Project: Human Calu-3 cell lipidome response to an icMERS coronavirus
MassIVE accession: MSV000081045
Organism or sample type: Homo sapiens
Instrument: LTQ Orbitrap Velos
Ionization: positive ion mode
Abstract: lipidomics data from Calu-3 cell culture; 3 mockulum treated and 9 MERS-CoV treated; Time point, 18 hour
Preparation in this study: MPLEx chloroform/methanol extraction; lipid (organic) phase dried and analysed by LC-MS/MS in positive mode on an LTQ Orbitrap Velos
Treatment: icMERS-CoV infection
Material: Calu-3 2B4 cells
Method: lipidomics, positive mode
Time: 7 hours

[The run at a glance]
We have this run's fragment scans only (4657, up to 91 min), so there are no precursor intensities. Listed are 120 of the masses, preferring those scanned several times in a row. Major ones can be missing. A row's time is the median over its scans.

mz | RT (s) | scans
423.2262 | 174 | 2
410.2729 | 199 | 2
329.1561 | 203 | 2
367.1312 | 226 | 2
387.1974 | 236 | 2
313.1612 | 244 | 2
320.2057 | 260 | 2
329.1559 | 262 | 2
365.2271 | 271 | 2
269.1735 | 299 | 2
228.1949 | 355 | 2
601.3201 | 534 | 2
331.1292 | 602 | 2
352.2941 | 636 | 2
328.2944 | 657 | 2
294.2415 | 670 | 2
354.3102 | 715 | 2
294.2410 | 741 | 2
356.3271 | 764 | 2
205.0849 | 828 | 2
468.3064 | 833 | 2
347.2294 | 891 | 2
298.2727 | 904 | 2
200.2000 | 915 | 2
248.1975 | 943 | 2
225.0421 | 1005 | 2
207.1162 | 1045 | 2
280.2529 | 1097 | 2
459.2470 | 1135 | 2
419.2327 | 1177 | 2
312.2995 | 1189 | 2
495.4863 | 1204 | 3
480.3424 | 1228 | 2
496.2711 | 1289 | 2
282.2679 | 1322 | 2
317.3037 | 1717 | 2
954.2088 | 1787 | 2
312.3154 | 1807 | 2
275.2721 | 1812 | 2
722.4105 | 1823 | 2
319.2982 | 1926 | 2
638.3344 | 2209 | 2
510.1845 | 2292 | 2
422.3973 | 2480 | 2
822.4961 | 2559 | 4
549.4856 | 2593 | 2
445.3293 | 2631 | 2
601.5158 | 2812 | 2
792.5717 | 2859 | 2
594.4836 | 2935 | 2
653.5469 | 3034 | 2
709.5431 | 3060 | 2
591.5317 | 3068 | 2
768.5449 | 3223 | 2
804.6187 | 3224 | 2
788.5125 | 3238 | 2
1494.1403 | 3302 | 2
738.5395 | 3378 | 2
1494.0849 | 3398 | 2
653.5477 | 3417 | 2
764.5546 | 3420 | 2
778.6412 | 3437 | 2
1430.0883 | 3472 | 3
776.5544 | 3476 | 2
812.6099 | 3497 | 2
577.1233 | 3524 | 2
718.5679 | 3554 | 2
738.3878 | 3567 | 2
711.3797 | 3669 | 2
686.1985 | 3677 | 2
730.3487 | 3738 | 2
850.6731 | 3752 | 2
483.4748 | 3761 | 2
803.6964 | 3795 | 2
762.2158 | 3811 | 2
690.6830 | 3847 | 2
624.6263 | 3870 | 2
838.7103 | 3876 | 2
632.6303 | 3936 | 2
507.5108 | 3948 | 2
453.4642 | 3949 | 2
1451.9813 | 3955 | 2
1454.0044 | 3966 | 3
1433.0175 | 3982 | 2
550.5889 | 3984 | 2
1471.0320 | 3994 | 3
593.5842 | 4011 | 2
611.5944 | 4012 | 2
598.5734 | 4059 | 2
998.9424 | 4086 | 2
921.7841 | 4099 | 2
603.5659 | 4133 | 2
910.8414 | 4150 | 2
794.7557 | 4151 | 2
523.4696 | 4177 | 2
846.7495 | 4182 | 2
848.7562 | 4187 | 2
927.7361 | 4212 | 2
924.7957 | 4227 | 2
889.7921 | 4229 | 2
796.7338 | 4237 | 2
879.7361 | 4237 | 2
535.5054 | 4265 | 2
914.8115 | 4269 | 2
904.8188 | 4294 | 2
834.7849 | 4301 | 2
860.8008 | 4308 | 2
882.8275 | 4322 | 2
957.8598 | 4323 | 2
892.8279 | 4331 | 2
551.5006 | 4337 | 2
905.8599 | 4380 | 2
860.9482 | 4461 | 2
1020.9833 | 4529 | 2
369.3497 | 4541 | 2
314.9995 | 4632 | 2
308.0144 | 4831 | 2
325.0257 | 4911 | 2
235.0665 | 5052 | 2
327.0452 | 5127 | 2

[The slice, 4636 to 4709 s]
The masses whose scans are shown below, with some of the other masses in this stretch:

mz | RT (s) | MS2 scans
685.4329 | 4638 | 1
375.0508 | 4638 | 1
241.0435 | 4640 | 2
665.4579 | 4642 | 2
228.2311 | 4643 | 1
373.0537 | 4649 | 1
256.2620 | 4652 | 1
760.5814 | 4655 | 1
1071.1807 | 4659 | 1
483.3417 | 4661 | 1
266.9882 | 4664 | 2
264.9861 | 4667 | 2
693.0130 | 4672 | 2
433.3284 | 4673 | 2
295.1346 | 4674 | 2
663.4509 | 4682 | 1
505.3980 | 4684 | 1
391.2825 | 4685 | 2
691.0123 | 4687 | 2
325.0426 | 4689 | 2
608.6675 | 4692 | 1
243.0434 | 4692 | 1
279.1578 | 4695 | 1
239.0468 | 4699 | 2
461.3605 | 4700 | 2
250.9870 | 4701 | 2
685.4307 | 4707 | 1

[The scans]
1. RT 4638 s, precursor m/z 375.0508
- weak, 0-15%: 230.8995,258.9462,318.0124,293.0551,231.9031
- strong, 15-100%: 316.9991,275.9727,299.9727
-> Formula candidates: C12H16N4O6PS+, score 0.08. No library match.

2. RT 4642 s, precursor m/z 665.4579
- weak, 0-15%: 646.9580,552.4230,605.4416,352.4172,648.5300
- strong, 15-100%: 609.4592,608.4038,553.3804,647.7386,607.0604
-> Tentative composition C42H64O4P+. What was isolated is the M+2 isotope of that ion.

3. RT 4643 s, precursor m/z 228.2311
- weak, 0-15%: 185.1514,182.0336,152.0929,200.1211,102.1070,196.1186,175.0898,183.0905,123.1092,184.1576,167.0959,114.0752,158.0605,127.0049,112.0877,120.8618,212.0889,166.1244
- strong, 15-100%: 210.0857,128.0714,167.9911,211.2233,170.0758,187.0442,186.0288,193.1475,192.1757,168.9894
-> Tentative composition C14H30NO+. Much of the strong signal is not assigned to this ion.

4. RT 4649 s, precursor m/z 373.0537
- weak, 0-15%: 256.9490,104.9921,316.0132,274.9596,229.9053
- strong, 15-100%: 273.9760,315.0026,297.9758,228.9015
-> Reads as inorganic or metal-containing ion. Confidence 0.80.

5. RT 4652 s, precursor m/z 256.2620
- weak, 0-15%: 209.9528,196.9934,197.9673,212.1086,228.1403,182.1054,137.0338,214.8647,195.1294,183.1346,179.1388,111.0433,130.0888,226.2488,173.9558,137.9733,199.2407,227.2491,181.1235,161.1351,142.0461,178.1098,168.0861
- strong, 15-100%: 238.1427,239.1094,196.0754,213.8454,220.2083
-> Tentative composition C16H34NO+. Much of the strong signal is not assigned to this ion.

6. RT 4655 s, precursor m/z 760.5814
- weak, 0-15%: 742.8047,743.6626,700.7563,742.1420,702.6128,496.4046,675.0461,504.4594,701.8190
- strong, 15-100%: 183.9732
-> Tentative composition C42H83NO8P+. This scan alone may not settle the call. Much of the strong signal is not assigned to this ion.

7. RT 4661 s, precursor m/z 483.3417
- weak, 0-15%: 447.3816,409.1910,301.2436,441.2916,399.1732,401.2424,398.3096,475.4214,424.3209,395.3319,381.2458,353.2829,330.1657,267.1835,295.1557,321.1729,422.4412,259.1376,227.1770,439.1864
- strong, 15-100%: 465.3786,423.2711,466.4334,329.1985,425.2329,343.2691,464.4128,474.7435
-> Tentative composition C29H48NaO4+. This ion alone may not settle the call.

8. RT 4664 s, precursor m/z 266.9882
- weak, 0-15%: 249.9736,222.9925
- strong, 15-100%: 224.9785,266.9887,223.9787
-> Reads as inorganic or metal-containing ion. Confidence 0.80.

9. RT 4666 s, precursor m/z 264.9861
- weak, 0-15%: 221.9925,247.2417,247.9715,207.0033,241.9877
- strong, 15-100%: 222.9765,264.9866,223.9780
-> Precursor loses C2H2O to 222.9765. Formula candidates: C4H11O9P2+, score 0.09. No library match.

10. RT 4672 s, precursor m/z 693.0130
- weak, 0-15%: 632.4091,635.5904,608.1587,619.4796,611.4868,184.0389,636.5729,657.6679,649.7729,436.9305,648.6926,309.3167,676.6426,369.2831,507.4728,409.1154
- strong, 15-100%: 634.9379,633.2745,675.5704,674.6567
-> Reads as inorganic or metal-containing ion. This scan alone may not settle the call. Confidence 0.78.

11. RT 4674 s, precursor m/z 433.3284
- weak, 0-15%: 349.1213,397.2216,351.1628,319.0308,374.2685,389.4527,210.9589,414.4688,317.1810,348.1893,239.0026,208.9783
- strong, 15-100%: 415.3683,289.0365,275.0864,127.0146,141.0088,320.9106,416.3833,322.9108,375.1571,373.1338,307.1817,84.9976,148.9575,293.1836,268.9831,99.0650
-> Tentative composition C27H45O4+. This scan alone may not settle the call. Much of the strong signal is not assigned to this ion.

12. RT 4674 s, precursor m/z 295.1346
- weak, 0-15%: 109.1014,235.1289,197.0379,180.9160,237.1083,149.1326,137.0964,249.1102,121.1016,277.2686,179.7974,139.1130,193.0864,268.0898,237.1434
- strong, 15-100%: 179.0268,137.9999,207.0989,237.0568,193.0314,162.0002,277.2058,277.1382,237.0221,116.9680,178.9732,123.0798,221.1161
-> Low-mass fragments fit 149.1326 C11H17+, 137.0964 C9H13O+, 121.1016 C9H13+, 109.1014 C8H13+. No confident formula. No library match.

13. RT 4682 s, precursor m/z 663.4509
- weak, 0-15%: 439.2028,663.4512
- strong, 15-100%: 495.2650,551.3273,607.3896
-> [M+H]+ of C42H63O4P; best candidate, uncertain: Tris(2,4-di-tert-butylphenyl)phosphate, CC(C)(C)c1ccc(OP(=O)(Oc2ccc(C(C)(C)C)cc2C(C)(C)C)Oc2ccc(C(C)(C)C)cc2C(C)(C)C)c(C(C)(C)C)c1. Confidence 0.54.
Assigned peaks: 439.2028 C26H32O4P+; 495.2650 C30H40O4P+; 551.3273 C34H48O4P+; 607.3896 C38H56O4P+; 663.4512 precursor
Chance of each structure for C42H63O4P [M+H]+: Tris(2,4-di-tert-butylphenyl)phosphate, CC(C)(C)c1ccc(OP(=O)(Oc2ccc(C(C)(C)C)cc2C(C)(C)C)Oc2ccc(C(C)(C)C)cc2C(C)(C)C)c(C(C)(C)C)c1 (0.54); tris(3,5-ditert-butylphenyl) phosphate, CC(C)(C)c1cc(OP(=O)(Oc2cc(C(C)(C)C)cc(C(C)(C)C)c2)Oc2cc(C(C)(C)C)cc(C(C)(C)C)c2)cc(C(C)(C)C)c1 (0.04); none of these (0.42)

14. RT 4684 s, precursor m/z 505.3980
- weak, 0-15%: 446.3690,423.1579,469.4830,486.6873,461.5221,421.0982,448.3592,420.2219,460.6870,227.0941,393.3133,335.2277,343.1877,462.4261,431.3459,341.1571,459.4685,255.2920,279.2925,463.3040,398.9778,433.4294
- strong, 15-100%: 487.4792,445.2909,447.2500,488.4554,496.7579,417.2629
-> Tentative composition C30H53N2O4+. This scan alone may not settle the call. Much of the strong signal is not assigned to this ion.

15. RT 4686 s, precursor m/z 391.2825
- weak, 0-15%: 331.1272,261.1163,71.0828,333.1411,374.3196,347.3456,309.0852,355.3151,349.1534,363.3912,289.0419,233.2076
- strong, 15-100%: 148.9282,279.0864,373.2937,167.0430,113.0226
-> Tentative composition C24H39O4+. Much of the strong signal is not assigned to this ion.

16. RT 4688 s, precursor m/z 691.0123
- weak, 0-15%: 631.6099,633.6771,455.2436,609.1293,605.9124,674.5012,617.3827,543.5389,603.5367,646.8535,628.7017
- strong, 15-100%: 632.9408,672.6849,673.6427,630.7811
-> Reads as inorganic or metal-containing ion. Confidence 0.65.

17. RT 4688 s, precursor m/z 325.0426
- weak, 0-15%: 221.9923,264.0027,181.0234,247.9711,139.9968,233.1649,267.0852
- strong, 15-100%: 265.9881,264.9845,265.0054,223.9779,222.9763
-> Likely calcium adduct ion: CaC16H15NO2S+. Confidence 0.63.

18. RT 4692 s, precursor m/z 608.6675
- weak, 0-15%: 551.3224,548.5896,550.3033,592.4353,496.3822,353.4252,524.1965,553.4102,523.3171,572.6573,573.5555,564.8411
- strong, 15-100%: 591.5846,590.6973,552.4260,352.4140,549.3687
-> Tentative composition C41H86NO+. This scan alone may not settle the call.

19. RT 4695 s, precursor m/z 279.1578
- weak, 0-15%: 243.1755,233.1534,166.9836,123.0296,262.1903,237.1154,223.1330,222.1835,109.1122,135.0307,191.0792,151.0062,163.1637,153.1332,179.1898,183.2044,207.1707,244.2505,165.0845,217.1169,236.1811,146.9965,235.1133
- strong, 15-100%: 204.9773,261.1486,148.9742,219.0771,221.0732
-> Tentative composition C16H23O4+. Much of the strong signal is not assigned to this ion.

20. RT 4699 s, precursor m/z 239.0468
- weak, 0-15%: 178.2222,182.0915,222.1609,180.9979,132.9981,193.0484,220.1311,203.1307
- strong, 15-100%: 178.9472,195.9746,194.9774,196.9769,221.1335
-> Reads as inorganic or metal-containing ion. This scan alone may not settle the call. Confidence 0.78.

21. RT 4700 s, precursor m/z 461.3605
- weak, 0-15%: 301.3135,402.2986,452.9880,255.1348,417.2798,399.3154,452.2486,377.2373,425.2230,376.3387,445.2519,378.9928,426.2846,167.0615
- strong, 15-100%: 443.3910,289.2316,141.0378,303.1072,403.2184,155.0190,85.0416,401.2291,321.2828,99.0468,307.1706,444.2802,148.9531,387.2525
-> Tentative composition C29H49O4+. This scan alone may not settle the call. Much of the strong signal is not assigned to this ion.

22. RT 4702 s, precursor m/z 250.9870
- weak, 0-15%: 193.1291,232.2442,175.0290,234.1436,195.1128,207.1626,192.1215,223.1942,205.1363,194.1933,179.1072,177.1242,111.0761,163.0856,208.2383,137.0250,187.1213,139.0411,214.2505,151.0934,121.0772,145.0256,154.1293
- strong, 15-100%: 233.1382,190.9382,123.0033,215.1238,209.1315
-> Reads as inorganic or metal-containing ion. This scan alone may not settle the call. Confidence 0.78.

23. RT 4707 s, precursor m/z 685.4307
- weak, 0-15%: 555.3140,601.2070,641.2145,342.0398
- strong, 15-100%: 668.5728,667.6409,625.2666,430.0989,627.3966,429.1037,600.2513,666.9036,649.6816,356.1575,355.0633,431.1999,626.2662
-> Ion formula C42H63NaO4P+; adduct and structure open. This ion alone may not settle the call.

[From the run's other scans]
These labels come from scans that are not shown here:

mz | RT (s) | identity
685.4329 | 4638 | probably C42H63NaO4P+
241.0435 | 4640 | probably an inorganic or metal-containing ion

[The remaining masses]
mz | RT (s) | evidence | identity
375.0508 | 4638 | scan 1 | unlabelled
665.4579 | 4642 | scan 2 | perhaps an isotope peak of C42H64O4P+
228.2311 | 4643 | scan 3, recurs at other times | tentatively C14H30NO+ (the spectrum may be mixed) (perhaps background, or a peak's tail)
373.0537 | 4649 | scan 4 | probably an inorganic or metal-containing ion
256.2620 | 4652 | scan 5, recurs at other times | tentatively C16H34NO+ (the spectrum may be mixed) (perhaps background, or a peak's tail)
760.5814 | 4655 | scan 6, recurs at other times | tentatively C42H83NO8P+ (the spectrum may be mixed) (perhaps background, or a peak's tail)
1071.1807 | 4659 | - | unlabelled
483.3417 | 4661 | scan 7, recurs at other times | tentatively C29H48NaO4+ (perhaps background, or a peak's tail)
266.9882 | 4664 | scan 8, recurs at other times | probably an inorganic or metal-containing ion (perhaps background, or a peak's tail)
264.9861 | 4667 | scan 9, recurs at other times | unlabelled (perhaps background, or a peak's tail)
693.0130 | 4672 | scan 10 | probably an inorganic or metal-containing ion
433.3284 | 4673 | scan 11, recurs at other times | tentatively C27H45O4+ (the spectrum may be mixed) (perhaps background, or a peak's tail)
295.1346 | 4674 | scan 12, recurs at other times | unlabelled (perhaps background, or a peak's tail)
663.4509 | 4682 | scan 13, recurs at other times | tentatively Tris(2,4-di-tert-butylphenyl)phosphate, C42H63O4P [M+H]+, usually a lab contaminant (perhaps background, or a peak's tail)
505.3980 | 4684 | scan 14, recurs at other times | tentatively C30H53N2O4+ (the spectrum may be mixed) (perhaps background, or a peak's tail)
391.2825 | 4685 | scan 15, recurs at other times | tentatively C24H39O4+ (the spectrum may be mixed) (perhaps background, or a peak's tail)
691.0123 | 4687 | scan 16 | probably an inorganic or metal-containing ion
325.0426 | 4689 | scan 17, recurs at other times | probably a calcium adduct ion (perhaps background, or a peak's tail)
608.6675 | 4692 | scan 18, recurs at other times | tentatively C41H86NO+ (perhaps background, or a peak's tail)
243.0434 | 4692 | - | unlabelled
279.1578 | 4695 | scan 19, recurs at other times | tentatively C16H23O4+ (the spectrum may be mixed) (perhaps background, or a peak's tail)
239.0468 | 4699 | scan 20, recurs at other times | probably an inorganic or metal-containing ion (perhaps background, or a peak's tail)
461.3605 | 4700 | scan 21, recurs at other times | tentatively C29H49O4+ (the spectrum may be mixed) (perhaps background, or a peak's tail)
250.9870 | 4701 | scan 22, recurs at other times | probably an inorganic or metal-containing ion (perhaps background, or a peak's tail)
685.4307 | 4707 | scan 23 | probably C42H63NaO4P+